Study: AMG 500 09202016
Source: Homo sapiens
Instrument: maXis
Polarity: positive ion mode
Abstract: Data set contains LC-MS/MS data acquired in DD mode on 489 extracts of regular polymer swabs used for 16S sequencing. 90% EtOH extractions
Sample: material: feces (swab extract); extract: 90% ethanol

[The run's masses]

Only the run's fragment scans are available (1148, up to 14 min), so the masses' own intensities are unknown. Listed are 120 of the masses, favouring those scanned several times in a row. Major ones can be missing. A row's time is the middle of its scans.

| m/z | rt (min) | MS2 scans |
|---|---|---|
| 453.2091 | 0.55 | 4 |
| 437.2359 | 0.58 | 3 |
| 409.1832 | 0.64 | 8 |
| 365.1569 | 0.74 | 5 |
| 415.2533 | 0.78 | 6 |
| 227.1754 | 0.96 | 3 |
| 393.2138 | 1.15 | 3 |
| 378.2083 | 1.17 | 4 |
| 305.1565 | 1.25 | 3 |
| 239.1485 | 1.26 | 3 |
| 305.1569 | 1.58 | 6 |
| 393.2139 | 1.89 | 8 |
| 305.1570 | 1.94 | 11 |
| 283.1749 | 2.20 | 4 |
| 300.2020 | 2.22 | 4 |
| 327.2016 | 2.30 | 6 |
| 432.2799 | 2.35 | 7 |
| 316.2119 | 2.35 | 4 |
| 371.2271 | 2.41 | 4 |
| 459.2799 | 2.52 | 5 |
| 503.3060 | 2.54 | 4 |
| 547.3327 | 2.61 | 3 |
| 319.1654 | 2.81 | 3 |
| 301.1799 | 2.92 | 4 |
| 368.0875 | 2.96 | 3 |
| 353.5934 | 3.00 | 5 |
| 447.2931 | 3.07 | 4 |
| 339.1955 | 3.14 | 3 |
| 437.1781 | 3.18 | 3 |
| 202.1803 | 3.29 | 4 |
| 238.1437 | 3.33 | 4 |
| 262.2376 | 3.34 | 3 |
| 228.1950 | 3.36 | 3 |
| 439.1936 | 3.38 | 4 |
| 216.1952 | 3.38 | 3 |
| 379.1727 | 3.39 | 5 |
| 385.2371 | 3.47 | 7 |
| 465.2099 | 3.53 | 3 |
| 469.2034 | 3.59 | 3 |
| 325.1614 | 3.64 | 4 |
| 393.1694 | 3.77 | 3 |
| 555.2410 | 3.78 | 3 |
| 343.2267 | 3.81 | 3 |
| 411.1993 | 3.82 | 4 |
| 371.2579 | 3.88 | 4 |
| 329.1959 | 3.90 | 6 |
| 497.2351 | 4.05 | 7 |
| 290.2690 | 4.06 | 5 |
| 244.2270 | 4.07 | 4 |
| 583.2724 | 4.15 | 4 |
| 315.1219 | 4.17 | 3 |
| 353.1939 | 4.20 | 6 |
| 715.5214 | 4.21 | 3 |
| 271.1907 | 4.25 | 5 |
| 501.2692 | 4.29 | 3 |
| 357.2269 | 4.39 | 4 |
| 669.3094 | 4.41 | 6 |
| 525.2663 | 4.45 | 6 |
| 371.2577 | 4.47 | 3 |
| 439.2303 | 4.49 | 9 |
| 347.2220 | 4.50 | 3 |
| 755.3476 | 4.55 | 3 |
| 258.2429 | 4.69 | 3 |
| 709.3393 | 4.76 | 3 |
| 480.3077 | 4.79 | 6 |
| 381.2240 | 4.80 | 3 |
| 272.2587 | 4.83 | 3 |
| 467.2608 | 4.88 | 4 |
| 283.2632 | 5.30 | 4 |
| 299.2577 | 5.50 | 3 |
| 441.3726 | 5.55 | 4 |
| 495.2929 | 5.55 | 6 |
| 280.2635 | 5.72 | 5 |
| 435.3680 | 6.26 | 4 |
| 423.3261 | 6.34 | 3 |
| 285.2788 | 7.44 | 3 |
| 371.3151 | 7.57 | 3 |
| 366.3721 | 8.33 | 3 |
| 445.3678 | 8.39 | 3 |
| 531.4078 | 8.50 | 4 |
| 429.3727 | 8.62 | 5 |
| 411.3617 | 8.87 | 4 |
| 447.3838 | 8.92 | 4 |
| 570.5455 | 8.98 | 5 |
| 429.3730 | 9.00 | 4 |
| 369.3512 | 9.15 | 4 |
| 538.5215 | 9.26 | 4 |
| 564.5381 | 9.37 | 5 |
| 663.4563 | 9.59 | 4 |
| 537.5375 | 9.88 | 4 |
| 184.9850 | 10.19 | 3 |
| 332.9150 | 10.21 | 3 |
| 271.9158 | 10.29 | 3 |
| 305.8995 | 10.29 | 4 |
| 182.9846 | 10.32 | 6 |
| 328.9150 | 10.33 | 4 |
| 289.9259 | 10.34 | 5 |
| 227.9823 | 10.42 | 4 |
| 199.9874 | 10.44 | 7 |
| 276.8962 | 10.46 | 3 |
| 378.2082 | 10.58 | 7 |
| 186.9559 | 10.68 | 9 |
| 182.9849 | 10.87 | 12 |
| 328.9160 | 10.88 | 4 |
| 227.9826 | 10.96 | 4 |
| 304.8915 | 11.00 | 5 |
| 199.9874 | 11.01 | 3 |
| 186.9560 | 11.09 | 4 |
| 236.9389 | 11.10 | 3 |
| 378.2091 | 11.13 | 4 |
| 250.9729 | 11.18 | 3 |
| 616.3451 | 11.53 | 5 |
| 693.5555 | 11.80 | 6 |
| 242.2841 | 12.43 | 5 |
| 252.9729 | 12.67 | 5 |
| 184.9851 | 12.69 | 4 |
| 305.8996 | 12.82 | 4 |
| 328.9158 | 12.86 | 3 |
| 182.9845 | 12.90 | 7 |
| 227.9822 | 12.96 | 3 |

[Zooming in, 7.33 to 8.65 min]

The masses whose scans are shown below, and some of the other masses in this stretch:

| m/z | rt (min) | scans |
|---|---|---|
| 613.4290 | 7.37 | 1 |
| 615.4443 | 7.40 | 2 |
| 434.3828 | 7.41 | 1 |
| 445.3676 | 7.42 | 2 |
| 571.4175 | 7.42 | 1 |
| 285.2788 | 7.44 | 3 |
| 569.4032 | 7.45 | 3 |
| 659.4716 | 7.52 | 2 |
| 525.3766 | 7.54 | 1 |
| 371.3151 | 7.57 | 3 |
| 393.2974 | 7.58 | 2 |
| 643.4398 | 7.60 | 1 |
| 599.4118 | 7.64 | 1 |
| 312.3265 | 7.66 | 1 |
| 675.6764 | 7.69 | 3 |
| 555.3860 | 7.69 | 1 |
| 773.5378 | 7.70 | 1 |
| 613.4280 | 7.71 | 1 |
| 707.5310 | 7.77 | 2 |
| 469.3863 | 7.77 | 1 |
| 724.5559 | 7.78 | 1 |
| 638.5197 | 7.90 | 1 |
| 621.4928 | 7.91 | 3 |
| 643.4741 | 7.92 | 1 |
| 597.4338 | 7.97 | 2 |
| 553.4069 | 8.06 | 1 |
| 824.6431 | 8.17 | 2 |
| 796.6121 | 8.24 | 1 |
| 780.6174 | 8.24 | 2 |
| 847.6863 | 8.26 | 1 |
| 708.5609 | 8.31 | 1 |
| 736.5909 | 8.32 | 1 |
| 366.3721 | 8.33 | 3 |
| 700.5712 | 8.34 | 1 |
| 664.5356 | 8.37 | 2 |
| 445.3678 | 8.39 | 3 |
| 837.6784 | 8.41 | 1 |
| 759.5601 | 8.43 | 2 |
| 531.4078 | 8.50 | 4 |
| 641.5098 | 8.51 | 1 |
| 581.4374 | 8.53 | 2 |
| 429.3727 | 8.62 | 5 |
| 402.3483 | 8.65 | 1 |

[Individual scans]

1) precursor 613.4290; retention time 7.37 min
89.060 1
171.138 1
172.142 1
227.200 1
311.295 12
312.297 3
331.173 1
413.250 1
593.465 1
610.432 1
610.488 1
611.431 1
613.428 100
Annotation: Ion formula C32H62NaO9+; adduct and structure open. This scan alone may not settle the call.

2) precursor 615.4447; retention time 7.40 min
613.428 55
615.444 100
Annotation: Best ion formula, uncertain: C32H64NaO9+. This ion alone may not settle the call.

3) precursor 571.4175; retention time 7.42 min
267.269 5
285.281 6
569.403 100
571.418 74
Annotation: Ranked ion formulas (unconfirmed): C30H60NaO8+ 0.18. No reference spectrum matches.

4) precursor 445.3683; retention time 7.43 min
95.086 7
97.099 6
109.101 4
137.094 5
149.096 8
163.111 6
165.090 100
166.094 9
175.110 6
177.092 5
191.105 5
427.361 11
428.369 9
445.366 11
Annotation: Best ion formula, uncertain: C29H49O3+. Confidence 0.72.
Chance of each structure for C29H48O3 [M+H]+: Cc1c(C)c2c(c(C)c1O)CC(=O)C(C)(CCCC(C)CCCC(C)CCCC(C)C)O2 (7%); Cc1c(C)c2c(c(C)c1O)CCC(C)(CCCC(C)CCCC(C)CCCC1(C)CO1)O2 (in silico) (6%); Cc1c(C)c2c(c(C)c1O)CCC(C)(CCCC(C)CCCC(C)CCCC(C)C=O)O2 (in silico) (5%); something else (82%)
Fragment ions: 445.366 C29H49O3+ precursor; 191.105 C12H15O2+; 175.110 C12H15O+; 165.090 C10H13O2+; 163.111 C11H15O+; 149.096 C10H13O+; 137.094 C9H13O+; 109.101 C8H13+

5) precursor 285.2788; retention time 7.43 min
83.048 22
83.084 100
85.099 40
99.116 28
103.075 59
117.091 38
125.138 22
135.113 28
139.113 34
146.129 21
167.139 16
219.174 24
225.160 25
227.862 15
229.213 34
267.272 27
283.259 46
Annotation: Small ions: 117.091 C6H13O2+, 99.116 C7H15+, 83.084 C6H11+. No formula scored well. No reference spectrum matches.

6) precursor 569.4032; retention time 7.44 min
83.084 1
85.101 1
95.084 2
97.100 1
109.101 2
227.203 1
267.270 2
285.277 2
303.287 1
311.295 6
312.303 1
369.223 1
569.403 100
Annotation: Best ion formula, uncertain: C30H58NaO8+. This ion alone may not settle the call. Confidence 0.51.
Fragment ions: 569.403 C30H58NaO8+ precursor; 369.223 C18H34NaO6+; 311.295 C20H39O2+; 303.287 C18H39O3+; 285.277 C18H37O2+; 109.101 C8H13+; 95.084 C7H11+; 85.101 C6H13+

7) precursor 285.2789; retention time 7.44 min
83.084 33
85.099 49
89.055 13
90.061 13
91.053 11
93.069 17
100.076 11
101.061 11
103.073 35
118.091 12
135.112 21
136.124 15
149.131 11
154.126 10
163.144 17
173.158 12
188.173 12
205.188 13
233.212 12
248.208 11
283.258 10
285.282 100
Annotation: No formula scored well. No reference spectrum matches.

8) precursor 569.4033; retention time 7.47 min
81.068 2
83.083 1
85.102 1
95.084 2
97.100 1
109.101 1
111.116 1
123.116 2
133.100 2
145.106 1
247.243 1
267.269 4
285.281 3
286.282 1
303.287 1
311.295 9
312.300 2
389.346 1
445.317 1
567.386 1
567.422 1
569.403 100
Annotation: Best ion formula, uncertain: C30H58NaO8+. This ion alone may not settle the call.

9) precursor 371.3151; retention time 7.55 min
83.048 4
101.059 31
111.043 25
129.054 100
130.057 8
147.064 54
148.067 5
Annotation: C22H42O4, [M+H]+: Di(2-ethylhexyl) adipate or an isomer (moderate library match). CCCCC(CC)COC(=O)CCCCC(=O)OCC(CC)CCCC. (Fatty Acyls).
Fragment ions: 147.064 C6H11O4+; 129.054 C6H9O3+; 111.043 C6H7O2+; 101.059 C5H9O2+

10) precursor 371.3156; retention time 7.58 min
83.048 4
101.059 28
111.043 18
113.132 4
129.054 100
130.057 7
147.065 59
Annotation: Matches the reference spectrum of Di(2-ethylhexyl) adipate. Formula C22H42O4, ion [M+H]+, structure CCCCC(CC)COC(=O)CCCCC(=O)OCC(CC)CCCC. Belongs to Lipids and lipid-like molecules > Fatty Acyls.
Fragment ions: 147.065 C6H11O4+; 129.054 C6H9O3+; 111.043 C6H7O2+; 101.059 C5H9O2+

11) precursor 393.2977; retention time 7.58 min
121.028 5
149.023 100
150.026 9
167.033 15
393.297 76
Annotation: Elutes with scan 10, and together they fit one molecule, C22H42O4, as [M+H]+ there and [M+Na]+ here. So this ion is probably C22H42NaO4+.

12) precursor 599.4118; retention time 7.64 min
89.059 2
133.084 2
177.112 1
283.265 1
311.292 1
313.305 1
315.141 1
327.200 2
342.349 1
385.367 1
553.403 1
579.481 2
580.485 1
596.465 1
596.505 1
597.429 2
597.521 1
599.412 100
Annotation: Best ion formula, uncertain: C33H59O9+. This scan alone may not settle the call.

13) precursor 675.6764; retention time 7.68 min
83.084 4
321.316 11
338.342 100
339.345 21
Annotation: Ion formula C44H87N2O2+; adduct and structure open. Confidence 0.99. Class: Fatty Acyls.
Fragment ions: 338.342 C22H44NO+; 321.316 C22H41O+; 83.084 C6H11+

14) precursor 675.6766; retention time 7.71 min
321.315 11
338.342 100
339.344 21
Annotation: Ion formula C44H87N2O2+; adduct and structure open. Confidence 0.99. Class: Fatty Acyls.
Fragment ions: 338.342 C22H44NO+; 321.315 C22H41O+

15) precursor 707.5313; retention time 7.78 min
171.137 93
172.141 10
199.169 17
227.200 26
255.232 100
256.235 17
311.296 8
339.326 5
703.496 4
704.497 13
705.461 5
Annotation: Best ion formula, uncertain: C38H75O11+. Confidence 0.54.
Chance of each structure for C38H74O11 [M+H]+: CCCCCCCCCCCCCC(=O)OCCOCCOCCOCCOCCOCCOCCOCCOC(=O)CCCCCCC (in silico) (14%); something else (86%)
Fragment ions: 339.326 C22H43O2+; 255.232 C16H31O2+; 227.200 C14H27O2+; 199.169 C12H23O2+; 171.137 C10H19O2+

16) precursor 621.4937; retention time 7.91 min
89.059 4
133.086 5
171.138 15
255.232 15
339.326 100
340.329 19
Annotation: Likely formula C34H68O9 ([M+H]+, ion C34H69O9+). Confidence 0.90.
Chance of each structure for C34H68O9 [M+H]+: CCCCCCCCCCCCCCCCCCCC(=O)OCCOCCOCCOCCOCCOCCOCCO (in silico) (20%); something else (80%)
Fragment ions: 339.326 C22H43O2+; 255.232 C16H31O2+; 171.138 C10H19O2+

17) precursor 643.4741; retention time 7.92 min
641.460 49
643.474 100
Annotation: Appears at about the same time as scan 16, and together they fit one molecule, C34H68O9, as [M+H]+ there and [M+Na]+ here. So this ion is probably C34H68NaO9+.

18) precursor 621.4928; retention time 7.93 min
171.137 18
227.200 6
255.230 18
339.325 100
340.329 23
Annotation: Likely formula C34H68O9 ([M+H]+, ion C34H69O9+). Confidence 0.88.
Chance of each structure for C34H68O9 [M+H]+: CCCCCCCCCCCCCCCCCCCC(=O)OCCOCCOCCOCCOCCOCCOCCO (in silico) (20%); something else (80%)
Fragment ions: 339.325 C22H43O2+; 255.230 C16H31O2+; 227.200 C14H27O2+; 171.137 C10H19O2+

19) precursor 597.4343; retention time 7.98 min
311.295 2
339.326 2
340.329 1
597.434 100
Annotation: Best ion formula, uncertain: C32H62NaO8+. This ion alone may not settle the call.

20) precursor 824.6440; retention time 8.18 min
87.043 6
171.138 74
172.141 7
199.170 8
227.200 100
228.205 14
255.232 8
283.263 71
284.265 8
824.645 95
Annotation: Likely formula C44H86O12 ([M+NH4]+, ion C44H90NO12+). Confidence 0.77.
Chance of each structure for C44H86O12 [M+NH4]+: CCCCCCCCCCCCCC(=O)OCCOCCOCCOCCOCCOCCOCCOCCOCCOC(=O)CCCCCCCCCCC (in silico) (19%); something else (81%)
Fragment ions: 824.645 C44H90NO12+ precursor; 283.263 C18H35O2+; 227.200 C14H27O2+; 171.138 C10H19O2+; 87.043 C4H7O2+

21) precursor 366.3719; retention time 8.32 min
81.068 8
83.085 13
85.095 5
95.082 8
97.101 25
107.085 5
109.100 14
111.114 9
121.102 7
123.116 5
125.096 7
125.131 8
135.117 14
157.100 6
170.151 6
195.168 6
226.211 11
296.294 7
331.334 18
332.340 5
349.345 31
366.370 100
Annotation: Probably FA 24:1 amide, C24H47NO, as [M+H]+. Confidence 0.75.
Fragment ions: 366.370 C24H48NO+ precursor; 349.345 C24H45O+ (NH3 lost); 331.334 C24H43+ (H2O + NH3 lost); 296.294 C19H38NO+ (C5H10 lost); 135.117 C10H15+; 125.096 C8H13O+; 123.116 C9H15+; 121.102 C9H13+; 109.100 C8H13+; 107.085 C8H11+; 97.101 C7H13+; 83.085 C6H11+; 81.068 C6H9+

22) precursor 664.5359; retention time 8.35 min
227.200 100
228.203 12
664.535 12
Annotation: Likely formula C36H70O9 ([M+NH4]+, ion C36H74NO9+). Confidence 0.93.
Fragment ions: 664.535 C36H74NO9+ precursor; 227.200 C14H27O2+

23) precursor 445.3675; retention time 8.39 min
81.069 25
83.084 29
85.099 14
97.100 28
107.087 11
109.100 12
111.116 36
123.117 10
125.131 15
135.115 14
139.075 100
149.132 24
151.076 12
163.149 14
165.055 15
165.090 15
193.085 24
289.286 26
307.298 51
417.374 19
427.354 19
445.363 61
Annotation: Ion formula C29H49O3+; adduct and structure open. Confidence 0.94.
Fragment ions: 445.363 C29H49O3+ precursor; 427.354 C29H47O2+ (H2O lost); 307.298 C21H39O+; 289.286 C21H37+; 193.085 C11H13O3+; 165.090 C10H13O2+; 165.055 C9H9O3+; 149.132 C11H17+; 139.075 C8H11O2+; 123.117 C9H15+; 111.116 C8H15+; 109.100 C8H13+; 97.100 C7H13+; 83.084 C6H11+; 81.069 C6H9+

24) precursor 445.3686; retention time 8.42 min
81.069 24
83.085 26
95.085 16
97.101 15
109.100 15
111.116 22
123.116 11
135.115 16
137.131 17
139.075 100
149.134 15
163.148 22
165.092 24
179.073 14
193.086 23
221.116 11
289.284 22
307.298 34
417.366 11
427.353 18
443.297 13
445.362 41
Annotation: Ion formula C29H49O3+; adduct and structure open. Confidence 0.98.
Chance of each structure for C29H48O3 [M+H]+: CC(=CCC1=C(C)C(=O)C2(C)OC2(C)C1=O)CCCC(C)CCCC(C)CCCC(C)C (7%); Cc1c(C)c2c(c(C=O)c1O)CCC(C)(CCCC(C)CCCC(C)CCCC(C)C)O2 (4%); something else (89%)
Fragment ions: 445.362 C29H49O3+ precursor; 427.353 C29H47O2+ (H2O lost); 307.298 C21H39O+; 221.116 C13H17O3+; 193.086 C11H13O3+; 163.148 C12H19+; 139.075 C8H11O2+; 137.131 C10H17+; 123.116 C9H15+; 111.116 C8H15+; 109.100 C8H13+; 97.101 C7H13+; 95.085 C7H11+; 83.085 C6H11+; 81.069 C6H9+

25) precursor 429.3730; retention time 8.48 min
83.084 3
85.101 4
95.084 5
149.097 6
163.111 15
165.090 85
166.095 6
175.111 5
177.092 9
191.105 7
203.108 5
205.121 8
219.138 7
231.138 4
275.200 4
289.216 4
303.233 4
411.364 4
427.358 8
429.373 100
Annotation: Ion formula C29H49O2+; adduct and structure open. Confidence 0.99. Class: Prenol lipids.
Fragment ions: 429.373 C29H49O2+ precursor; 289.216 C19H29O2+; 275.200 C18H27O2+; 231.138 C15H19O2+; 219.138 C14H19O2+; 205.121 C13H17O2+; 191.105 C12H15O2+; 175.111 C12H15O+; 165.090 C10H13O2+; 163.111 C11H15O+; 95.084 C7H11+; 85.101 C6H13+; 83.084 C6H11+

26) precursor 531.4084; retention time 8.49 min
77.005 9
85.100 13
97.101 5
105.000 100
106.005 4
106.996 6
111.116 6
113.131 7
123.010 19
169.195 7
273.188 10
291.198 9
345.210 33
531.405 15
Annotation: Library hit: CCCCCCCCCCCCOC(=O)CCSCCC(=O)OCCCCCCC(O)CCCCC; C30H58O5S; [M+H]+. Chain isomers are possible.
Fragment ions: 531.405 C30H59O5S+ precursor; 345.210 C18H33O4S+; 291.198 C15H31O3S+; 273.188 C15H29O2S+; 169.195 C12H25+; 123.010 C3H7O3S+; 113.131 C8H17+; 111.116 C8H15+; 105.000 C3H5O2S+; 97.101 C7H13+; 85.100 C6H13+; 77.005 C2H5OS+

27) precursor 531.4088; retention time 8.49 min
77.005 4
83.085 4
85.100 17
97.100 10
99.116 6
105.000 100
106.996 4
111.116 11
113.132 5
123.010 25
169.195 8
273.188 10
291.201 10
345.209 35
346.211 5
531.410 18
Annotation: Level 2: C30H58O5S | [M+H]+ | CCCCCCCCCCCCOC(=O)CCSCCC(=O)OCCCCCCC(O)CCCCC Chain isomers are possible. Belongs to Carboxylic acids and derivatives.
Fragment ions: 531.410 C30H59O5S+ precursor; 345.209 C18H33O4S+; 273.188 C15H29O2S+; 169.195 C12H25+; 123.010 C3H7O3S+; 113.132 C8H17+; 111.116 C8H15+; 105.000 C3H5O2S+; 99.116 C7H15+; 97.100 C7H13+; 85.100 C6H13+; 83.085 C6H11+; 77.005 C2H5OS+

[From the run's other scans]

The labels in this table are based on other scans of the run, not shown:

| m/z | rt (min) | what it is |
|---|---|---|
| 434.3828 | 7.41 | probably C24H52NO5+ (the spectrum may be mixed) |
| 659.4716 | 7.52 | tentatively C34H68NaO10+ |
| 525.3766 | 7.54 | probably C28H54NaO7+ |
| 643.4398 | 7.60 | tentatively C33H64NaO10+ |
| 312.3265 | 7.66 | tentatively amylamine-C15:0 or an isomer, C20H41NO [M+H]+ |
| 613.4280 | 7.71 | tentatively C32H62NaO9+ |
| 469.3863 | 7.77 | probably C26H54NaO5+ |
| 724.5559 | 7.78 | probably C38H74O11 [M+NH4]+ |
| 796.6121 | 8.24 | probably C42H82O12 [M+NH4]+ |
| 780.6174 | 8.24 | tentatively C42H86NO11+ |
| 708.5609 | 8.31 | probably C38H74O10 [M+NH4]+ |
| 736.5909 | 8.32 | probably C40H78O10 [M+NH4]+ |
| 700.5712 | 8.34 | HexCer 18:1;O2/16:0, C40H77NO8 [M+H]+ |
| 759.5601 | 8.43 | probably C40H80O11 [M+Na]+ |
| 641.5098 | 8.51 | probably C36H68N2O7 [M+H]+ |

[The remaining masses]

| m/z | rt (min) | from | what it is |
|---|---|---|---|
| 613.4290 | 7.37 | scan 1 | probably C32H62NaO9+ |
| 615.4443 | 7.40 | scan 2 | tentatively C32H64NaO9+ |
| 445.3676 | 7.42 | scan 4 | tentatively C29H49O3+ |
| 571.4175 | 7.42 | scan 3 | not assigned |
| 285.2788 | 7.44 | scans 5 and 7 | not assigned |
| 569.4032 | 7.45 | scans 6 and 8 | tentatively C30H58NaO8+ |
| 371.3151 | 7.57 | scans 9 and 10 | putatively Di(2-ethylhexyl) adipate, C22H42O4 [M+H]+, usually a lab contaminant |
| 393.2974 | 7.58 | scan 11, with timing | probably [M+Na]+ of the molecule that gives 371.3151 (putatively Di(2-ethylhexyl) adipate), usually a lab contaminant |
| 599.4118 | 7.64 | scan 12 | tentatively C33H59O9+ |
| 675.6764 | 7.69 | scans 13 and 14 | C44H87N2O2+ |
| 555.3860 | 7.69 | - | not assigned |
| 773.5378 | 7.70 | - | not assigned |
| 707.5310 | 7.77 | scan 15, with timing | probably [M+H]+ of the molecule that gives 724.5559 (C38H74O11) |
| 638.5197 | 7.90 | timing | probably [M+NH4]+ of the molecule that gives 621.4928 (C34H68O9) |
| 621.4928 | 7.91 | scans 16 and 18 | probably C34H68O9 [M+H]+ |
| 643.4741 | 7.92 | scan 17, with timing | probably [M+Na]+ of the molecule that gives 621.4928 (C34H68O9) |
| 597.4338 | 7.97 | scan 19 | tentatively C32H62NaO8+ |
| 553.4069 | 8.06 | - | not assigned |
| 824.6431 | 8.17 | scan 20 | probably C44H86O12 [M+NH4]+ |
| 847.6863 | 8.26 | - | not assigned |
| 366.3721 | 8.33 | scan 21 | likely FA 24:1 amide, C24H47NO [M+H]+, usually a lab contaminant |
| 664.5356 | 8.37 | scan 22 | probably C36H70O9 [M+NH4]+ |
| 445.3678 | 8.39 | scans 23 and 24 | C29H49O3+ |
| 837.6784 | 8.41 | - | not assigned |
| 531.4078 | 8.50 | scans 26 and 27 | putatively CCCCCCCCCCCCOC(=O)CCSCCC(=O)OCCCCCCC(O)CCCCC or an isomer, C30H58O5S [M+H]+, usually a lab contaminant |
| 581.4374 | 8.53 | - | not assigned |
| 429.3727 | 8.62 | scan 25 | C29H49O2+ |
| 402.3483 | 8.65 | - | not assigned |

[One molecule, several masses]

- At 7.57 min, 2 masses probably come from one molecule, putatively Di(2-ethylhexyl) adipate (C22H42O4), usually a lab contaminant: 371.3151 [M+H]+ and 393.2974 [M+Na]+.
- At 7.78 min, 2 masses probably come from one molecule, C38H74O11: 724.5559 [M+NH4]+ and 707.5310 [M+H]+.
- At 7.91 min, 3 masses probably come from one molecule, C34H68O9: 621.4928 [M+H]+, 643.4741 [M+Na]+ and 638.5197 [M+NH4]+.